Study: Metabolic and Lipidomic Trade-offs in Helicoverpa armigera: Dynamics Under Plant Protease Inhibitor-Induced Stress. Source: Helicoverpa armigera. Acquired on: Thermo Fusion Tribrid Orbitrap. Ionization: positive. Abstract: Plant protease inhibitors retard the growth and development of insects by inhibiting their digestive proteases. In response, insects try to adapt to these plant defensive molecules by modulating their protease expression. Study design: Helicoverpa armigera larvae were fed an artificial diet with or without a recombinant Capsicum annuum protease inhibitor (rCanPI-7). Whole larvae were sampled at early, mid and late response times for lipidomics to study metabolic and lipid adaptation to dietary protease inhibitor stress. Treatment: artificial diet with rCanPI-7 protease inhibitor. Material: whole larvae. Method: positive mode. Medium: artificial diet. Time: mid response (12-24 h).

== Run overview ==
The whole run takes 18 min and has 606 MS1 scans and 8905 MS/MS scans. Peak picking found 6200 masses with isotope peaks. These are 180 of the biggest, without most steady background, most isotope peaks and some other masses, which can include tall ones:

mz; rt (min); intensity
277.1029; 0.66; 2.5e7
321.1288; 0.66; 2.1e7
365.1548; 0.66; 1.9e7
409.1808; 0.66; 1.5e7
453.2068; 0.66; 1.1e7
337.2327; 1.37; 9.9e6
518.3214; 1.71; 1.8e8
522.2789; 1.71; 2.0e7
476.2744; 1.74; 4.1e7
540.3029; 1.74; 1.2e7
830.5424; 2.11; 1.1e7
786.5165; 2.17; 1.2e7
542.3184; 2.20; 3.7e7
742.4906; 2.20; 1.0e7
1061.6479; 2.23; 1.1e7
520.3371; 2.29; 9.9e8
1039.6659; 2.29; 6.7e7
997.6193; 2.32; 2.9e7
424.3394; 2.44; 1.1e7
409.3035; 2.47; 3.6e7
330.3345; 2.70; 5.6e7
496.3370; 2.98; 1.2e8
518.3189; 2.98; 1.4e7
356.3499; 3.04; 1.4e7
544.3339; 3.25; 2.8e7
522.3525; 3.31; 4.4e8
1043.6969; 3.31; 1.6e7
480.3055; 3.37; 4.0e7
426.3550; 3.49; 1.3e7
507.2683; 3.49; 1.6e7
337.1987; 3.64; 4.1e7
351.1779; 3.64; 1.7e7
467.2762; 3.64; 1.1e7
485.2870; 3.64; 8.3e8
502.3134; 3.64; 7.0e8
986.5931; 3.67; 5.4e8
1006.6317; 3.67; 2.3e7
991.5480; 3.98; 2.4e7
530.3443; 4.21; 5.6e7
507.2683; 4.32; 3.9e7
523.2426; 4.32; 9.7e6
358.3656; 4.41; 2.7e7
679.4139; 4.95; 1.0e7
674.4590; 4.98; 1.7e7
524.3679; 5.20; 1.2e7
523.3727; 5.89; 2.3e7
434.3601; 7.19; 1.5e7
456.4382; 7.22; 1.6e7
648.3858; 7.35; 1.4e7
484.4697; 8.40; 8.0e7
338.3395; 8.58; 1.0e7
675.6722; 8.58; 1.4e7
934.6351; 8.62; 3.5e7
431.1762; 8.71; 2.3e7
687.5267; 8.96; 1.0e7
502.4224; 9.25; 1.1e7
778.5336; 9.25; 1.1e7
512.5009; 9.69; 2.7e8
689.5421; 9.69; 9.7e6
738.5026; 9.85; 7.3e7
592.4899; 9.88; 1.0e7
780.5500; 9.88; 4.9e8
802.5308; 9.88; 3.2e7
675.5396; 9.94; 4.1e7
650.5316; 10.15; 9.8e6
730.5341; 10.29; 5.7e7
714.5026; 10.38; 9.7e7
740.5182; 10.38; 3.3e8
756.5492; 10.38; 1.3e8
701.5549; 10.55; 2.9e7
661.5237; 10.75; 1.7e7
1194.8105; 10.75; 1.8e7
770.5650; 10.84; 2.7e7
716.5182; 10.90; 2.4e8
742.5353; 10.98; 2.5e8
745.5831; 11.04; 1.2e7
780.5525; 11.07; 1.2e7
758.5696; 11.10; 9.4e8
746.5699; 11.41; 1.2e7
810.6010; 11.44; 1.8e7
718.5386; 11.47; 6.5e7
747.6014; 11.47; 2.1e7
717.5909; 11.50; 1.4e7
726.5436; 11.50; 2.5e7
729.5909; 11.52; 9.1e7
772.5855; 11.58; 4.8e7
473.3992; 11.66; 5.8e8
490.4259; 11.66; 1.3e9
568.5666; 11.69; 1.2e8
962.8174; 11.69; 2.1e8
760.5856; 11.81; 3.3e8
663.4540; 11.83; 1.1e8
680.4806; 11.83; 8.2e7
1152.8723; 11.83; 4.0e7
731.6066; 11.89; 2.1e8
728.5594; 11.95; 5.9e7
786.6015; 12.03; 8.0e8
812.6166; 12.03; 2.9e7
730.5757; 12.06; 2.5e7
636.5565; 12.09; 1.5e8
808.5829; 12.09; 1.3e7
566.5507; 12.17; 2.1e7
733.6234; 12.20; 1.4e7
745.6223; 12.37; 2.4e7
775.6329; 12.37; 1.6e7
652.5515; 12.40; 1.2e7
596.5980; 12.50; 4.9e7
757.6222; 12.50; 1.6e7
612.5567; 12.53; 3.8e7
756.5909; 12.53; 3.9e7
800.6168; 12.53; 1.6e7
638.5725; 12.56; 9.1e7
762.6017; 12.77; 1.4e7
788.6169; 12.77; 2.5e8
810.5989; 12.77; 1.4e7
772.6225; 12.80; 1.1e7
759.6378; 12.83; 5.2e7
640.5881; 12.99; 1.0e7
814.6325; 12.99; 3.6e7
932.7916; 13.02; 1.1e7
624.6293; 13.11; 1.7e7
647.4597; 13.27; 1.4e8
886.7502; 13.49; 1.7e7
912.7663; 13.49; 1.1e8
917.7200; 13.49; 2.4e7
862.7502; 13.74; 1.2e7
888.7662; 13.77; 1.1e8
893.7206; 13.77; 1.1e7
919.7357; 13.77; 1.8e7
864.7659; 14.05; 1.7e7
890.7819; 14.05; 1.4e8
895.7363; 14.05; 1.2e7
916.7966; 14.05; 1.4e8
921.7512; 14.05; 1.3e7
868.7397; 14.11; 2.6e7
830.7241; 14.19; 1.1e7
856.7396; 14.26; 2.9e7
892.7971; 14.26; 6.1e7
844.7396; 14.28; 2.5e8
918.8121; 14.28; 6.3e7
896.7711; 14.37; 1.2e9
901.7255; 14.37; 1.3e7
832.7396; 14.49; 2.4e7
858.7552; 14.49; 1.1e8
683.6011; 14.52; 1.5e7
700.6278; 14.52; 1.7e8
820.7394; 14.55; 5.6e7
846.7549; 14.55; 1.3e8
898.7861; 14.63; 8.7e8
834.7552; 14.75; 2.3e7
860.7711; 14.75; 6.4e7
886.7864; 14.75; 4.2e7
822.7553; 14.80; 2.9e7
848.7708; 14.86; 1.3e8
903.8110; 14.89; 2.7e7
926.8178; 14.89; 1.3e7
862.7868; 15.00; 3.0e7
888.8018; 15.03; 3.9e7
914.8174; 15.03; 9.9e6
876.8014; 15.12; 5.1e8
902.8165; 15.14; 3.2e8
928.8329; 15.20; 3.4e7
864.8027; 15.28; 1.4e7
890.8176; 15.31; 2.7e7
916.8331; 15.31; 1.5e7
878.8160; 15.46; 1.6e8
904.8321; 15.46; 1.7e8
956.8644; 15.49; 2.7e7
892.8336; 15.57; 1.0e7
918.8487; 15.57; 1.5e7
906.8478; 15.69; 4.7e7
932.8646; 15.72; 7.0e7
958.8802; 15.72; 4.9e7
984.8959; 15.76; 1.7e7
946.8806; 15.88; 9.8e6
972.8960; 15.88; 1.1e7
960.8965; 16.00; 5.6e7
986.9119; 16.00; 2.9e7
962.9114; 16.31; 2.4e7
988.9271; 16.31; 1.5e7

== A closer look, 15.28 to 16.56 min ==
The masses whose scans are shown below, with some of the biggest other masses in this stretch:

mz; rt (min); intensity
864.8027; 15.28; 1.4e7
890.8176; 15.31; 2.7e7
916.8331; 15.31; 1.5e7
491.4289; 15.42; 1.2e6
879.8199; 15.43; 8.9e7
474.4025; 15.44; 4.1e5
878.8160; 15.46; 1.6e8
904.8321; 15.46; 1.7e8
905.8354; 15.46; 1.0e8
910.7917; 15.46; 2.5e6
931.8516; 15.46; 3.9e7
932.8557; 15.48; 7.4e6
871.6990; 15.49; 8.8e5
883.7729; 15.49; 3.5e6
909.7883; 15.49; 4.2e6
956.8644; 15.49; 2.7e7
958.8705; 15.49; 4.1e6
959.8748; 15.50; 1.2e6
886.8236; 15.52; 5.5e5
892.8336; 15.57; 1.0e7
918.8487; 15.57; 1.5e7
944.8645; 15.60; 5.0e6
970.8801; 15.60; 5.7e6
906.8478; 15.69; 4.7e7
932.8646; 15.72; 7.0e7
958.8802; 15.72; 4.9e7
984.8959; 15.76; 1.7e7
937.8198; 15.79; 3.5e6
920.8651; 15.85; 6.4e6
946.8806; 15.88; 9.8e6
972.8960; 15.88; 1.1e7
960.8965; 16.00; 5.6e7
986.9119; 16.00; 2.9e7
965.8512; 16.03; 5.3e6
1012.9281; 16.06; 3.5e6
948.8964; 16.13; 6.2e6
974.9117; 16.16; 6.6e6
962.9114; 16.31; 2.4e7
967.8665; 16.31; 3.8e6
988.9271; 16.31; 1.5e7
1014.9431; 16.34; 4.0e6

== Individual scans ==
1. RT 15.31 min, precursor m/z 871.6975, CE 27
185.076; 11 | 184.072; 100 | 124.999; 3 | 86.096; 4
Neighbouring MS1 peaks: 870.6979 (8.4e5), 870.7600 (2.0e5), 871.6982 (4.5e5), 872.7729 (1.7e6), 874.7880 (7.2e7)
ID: [M+H]+ of PC 42:2, C50H96NO8P. The selected precursor is its M+1 isotope peak.

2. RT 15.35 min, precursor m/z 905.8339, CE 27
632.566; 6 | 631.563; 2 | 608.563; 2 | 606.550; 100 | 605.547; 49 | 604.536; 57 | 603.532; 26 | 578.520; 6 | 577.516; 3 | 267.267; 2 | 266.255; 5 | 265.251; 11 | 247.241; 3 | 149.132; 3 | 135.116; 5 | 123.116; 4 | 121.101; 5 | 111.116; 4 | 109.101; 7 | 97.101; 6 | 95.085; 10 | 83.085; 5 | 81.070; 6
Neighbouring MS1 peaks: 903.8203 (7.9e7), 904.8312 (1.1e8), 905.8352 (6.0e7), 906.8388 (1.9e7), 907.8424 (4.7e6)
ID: Tentative composition C57H110NO6+.

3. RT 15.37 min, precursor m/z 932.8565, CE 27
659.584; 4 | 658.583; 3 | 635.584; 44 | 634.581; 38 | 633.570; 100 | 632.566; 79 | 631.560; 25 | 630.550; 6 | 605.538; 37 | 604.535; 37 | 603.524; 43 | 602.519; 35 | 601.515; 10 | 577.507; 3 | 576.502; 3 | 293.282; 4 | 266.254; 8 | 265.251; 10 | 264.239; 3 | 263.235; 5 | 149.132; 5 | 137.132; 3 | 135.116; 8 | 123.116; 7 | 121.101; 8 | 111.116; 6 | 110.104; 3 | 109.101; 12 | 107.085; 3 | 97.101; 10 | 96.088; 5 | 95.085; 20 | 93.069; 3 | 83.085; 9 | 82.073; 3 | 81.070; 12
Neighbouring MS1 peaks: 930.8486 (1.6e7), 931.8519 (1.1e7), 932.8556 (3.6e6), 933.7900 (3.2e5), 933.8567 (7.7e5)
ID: The ion is C59H114NO6+. Likely class: Glycerolipids. This scan alone may not settle the call.
Peak assignments:
  81.070 C6H9+
  83.085 C6H11+
  95.085 C7H11+
  97.101 C7H13+
  109.101 C8H13+
  111.116 C8H15+
  121.101 C9H13+
  123.116 C9H15+
  135.116 C10H15+
  149.132 C11H17+
  263.235 C18H31O+
  265.251 C18H33O+
  631.560 C41H75O4+

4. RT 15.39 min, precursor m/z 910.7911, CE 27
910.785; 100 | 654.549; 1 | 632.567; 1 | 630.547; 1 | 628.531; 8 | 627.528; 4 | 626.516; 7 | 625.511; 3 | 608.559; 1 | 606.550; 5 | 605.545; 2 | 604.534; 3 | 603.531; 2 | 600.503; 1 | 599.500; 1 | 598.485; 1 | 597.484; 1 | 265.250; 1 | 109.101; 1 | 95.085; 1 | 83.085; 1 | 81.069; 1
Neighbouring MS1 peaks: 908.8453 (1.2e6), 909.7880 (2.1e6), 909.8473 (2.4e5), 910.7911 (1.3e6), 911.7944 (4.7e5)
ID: Tentative composition C57H106NaO6+.

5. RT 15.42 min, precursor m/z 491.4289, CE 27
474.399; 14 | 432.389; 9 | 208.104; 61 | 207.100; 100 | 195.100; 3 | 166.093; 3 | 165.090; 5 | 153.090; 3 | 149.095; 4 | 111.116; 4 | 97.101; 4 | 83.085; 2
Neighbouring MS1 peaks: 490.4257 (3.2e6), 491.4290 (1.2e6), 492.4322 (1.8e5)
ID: [M+NH4]+ of C31H52O3; a weak lead is alpha-TOCHOPHERYL ACETATE, CC(=O)Oc1c(C)c(C)c2c(c1C)CCC(C)(CCCC(C)CCCC(C)CCCC(C)C)O2 or something close to it. Likely class: Prenol lipids. The selected precursor is its M+1 isotope peak.

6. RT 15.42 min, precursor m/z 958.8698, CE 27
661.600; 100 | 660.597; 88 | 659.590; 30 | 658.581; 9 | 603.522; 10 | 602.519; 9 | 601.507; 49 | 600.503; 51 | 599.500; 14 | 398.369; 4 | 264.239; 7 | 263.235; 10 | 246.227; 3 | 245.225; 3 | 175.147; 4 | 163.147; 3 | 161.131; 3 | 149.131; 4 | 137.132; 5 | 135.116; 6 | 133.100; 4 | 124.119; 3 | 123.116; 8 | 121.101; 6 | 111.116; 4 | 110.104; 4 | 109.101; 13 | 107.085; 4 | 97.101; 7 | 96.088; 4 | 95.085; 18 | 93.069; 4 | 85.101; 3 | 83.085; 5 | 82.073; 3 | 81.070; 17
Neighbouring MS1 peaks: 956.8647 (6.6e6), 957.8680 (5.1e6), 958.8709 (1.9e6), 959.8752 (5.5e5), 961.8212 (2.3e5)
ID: Tentative composition C61H114NO6+. The selected precursor is its M+2 isotope peak.

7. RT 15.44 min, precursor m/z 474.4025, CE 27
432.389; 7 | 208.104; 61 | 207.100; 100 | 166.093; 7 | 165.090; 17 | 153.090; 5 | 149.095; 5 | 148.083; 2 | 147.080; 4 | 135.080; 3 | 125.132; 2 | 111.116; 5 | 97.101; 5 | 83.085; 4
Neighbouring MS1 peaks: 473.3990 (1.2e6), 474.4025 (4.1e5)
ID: [M+H]+ of C31H52O3; a weak lead is alpha-TOCHOPHERYL ACETATE, CC(=O)Oc1c(C)c(C)c2c(c1C)CCC(C)(CCCC(C)CCCC(C)CCCC(C)C)O2 or something close to it. Likely class: Prenol lipids. The selected precursor is its M+1 isotope peak.

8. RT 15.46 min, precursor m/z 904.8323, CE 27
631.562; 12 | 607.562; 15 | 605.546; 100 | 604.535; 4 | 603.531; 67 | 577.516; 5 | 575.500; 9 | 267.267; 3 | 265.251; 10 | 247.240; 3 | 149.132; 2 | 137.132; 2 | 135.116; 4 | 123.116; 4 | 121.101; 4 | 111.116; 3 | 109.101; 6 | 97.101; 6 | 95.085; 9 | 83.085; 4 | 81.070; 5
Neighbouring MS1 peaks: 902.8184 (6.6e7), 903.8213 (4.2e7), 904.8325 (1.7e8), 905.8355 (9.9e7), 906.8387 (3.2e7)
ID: triacylglycerol; TG 54:2; C57H106O6; [M+NH4]+.
Peak assignments:
  81.070 C6H9+
  83.085 C6H11+
  95.085 C7H11+
  97.101 C7H13+
  109.101 C8H13+
  265.251 C18H33O+
  575.500 C37H67O4+
  577.516 C37H69O4+
  603.531 C39H71O4+
  605.546 C39H73O4+
  607.562 C39H75O4+
  631.562 C41H75O4+

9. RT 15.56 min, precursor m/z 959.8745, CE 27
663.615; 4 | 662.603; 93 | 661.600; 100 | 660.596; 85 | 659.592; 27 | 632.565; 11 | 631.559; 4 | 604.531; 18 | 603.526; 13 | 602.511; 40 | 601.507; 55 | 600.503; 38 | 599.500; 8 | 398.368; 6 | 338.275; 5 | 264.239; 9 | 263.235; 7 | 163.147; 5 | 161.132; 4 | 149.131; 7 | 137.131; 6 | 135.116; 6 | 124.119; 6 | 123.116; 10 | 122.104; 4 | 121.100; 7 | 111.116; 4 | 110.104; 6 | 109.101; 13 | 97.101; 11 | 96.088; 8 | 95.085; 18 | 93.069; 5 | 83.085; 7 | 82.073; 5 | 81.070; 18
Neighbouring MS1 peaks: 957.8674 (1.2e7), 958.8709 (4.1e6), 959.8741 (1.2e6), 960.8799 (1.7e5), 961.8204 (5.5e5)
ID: The ion is C61H116NO6+. Likely class: Glycerolipids. The selected precursor is its M+1 isotope peak.

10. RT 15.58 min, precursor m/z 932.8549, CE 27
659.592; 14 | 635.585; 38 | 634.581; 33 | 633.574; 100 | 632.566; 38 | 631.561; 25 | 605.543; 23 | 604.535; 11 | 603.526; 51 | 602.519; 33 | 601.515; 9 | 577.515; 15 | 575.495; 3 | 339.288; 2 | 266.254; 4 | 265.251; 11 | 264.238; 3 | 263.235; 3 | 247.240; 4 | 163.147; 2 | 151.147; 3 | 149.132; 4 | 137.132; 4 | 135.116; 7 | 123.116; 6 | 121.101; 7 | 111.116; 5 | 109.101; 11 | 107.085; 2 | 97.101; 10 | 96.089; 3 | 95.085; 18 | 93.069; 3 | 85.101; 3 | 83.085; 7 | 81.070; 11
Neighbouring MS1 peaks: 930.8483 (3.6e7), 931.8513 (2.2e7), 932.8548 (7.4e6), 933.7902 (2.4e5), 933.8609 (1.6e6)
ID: Tentative composition C59H114NO6+. This scan alone may not settle the call.
Peak assignments:
  81.070 C6H9+
  83.085 C6H11+
  95.085 C7H11+
  97.101 C7H13+
  109.101 C8H13+
  111.116 C8H15+
  121.101 C9H13+
  123.116 C9H15+
  135.116 C10H15+
  149.132 C11H17+
  265.251 C18H33O+
  577.515 C37H69O4+
  605.543 C39H73O4+
  631.561 C41H75O4+
  633.574 C41H77O4+
  659.592 C43H79O4+

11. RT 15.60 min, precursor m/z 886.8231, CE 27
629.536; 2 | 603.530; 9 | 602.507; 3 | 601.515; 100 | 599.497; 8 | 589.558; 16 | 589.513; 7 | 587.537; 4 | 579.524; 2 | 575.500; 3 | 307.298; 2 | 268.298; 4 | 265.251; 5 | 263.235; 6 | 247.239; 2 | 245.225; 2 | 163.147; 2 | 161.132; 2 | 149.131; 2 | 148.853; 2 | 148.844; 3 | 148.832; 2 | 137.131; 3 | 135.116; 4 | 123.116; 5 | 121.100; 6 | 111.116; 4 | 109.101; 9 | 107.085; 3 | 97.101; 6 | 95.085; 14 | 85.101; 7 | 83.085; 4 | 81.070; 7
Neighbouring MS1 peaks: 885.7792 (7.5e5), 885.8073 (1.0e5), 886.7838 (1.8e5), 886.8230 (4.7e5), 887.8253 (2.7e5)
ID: Likely formula C57H104O5 ([M+NH4]+, ion C57H108NO5+). Likely class: Glycerolipids.
Peak assignments:
  81.070 C6H9+
  83.085 C6H11+
  85.101 C6H13+
  95.085 C7H11+
  97.101 C7H13+
  109.101 C8H13+
  121.100 C9H13+
  123.116 C9H15+
  135.116 C10H15+
  263.235 C18H31O+
  265.251 C18H33O+
  268.298 C18H38N+
  587.537 C39H71O3+
  589.513 C38H69O4+
  601.515 C39H69O4+
  603.530 C39H71O4+

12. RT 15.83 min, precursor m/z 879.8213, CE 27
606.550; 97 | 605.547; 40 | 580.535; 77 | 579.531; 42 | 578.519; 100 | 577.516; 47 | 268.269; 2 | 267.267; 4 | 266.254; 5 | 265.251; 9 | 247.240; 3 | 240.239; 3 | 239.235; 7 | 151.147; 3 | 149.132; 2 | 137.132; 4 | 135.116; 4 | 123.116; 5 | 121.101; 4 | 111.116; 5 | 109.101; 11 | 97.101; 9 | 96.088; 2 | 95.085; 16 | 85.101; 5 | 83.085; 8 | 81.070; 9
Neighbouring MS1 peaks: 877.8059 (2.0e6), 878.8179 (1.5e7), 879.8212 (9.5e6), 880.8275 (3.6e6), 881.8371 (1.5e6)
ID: Tentative composition C55H108NO6+.

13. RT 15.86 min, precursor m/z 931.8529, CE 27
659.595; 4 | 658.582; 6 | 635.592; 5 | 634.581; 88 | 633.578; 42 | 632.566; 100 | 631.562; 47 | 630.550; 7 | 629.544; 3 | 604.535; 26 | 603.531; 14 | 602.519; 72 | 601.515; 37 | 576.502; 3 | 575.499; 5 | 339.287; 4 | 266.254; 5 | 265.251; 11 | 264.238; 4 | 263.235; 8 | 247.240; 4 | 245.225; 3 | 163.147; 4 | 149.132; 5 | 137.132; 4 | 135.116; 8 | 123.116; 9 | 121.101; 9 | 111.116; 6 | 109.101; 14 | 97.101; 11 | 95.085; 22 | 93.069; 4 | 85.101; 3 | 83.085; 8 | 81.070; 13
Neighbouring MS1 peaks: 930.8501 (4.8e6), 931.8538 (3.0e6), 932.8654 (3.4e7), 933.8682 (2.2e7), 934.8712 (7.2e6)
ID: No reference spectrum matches. No confident formula. Fragments with one fitting formula: 135.116 C10H15+, 123.116 C9H15+, 121.101 C9H13+, 111.116 C8H15+, 109.101 C8H13+, 97.101 C7H13+, 95.085 C7H11+, 83.085 C6H11+, 81.070 C6H9+.

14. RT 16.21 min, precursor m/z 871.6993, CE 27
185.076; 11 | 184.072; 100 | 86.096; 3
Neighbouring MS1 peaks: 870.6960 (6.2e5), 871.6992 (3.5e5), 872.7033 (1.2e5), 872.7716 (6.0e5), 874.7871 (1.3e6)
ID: [M+H]+ of PC 42:2, C50H96NO8P. The selected precursor is its M+1 isotope peak.

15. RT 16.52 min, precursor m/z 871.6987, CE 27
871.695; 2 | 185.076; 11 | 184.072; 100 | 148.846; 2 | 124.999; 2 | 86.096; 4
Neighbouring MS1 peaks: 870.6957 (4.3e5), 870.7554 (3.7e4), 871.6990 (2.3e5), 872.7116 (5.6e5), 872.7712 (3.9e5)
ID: [M+H]+ of PC 42:2, C50H96NO8P. The selected precursor is its M+1 isotope peak.

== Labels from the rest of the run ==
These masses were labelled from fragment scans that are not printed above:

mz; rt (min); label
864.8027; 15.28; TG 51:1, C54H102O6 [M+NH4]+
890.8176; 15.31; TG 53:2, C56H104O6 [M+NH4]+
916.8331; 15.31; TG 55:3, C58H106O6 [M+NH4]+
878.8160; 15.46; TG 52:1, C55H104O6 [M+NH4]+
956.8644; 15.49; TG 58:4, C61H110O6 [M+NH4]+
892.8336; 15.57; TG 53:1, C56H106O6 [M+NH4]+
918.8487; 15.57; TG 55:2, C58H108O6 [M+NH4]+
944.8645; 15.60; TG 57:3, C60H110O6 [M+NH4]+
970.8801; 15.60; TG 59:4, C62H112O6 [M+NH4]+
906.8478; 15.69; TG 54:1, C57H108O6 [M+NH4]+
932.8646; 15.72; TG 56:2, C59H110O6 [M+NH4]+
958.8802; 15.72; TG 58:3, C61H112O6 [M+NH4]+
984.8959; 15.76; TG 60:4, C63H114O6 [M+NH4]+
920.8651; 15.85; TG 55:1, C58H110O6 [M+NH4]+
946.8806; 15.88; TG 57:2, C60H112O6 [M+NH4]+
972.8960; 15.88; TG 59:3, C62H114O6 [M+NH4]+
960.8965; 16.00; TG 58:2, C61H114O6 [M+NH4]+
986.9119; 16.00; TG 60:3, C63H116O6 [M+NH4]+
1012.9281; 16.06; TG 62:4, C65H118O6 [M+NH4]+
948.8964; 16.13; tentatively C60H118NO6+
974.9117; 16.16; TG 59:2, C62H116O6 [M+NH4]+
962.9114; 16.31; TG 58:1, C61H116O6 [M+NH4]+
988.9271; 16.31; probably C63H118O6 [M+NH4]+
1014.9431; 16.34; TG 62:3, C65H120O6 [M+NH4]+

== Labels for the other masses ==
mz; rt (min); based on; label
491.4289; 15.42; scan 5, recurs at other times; perhaps an isotope peak of C31H56NO3+ (perhaps background, or a peak's tail)
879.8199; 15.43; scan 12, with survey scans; probably an isotope peak of 878.8160
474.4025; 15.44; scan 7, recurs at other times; perhaps an isotope peak of C31H53O3+ (perhaps background, or a peak's tail)
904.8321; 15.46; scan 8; TG 54:2, C57H106O6 [M+NH4]+
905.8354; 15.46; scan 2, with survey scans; probably an isotope peak of 904.8321
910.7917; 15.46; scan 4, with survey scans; probably an isotope peak of 909.7883
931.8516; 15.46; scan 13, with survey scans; probably an isotope peak of 930.8486
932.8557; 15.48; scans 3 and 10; probably C59H114NO6+
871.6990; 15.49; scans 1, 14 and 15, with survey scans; probably an isotope peak of 870.6960
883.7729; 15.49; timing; probably [M+Na]+ of the molecule that gives 878.8160 (TG 52:1)
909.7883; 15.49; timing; probably [M+Na]+ of the molecule that gives 904.8321 (TG 54:2)
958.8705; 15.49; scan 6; perhaps an isotope peak of C61H114NO6+
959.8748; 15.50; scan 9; perhaps an isotope peak of C61H116NO6+
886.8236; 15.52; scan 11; probably C57H104O5 [M+NH4]+
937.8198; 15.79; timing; probably [M+Na]+ of the molecule that gives 932.8646 (TG 56:2)
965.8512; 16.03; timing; probably [M+Na]+ of the molecule that gives 960.8965 (TG 58:2)
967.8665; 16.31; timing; probably [M+Na]+ of the molecule that gives 962.9114 (TG 58:1)

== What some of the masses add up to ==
- At 15.46 min, 2 masses probably come from one molecule, TG 54:2 (C57H106O6): 904.8321 [M+NH4]+ and 909.7883 [M+Na]+.
- At 15.46 min, 2 masses probably come from one molecule, TG 52:1 (C55H104O6): 878.8160 [M+NH4]+ and 883.7729 [M+Na]+.
- At 15.72 min, 2 masses probably come from one molecule, TG 56:2 (C59H110O6): 932.8646 [M+NH4]+ and 937.8198 [M+Na]+.
- At 16.00 min, 2 masses probably come from one molecule, TG 58:2 (C61H114O6): 960.8965 [M+NH4]+ and 965.8512 [M+Na]+.
- At 16.31 min, 2 masses probably come from one molecule, TG 58:1 (C61H116O6): 962.9114 [M+NH4]+ and 967.8665 [M+Na]+.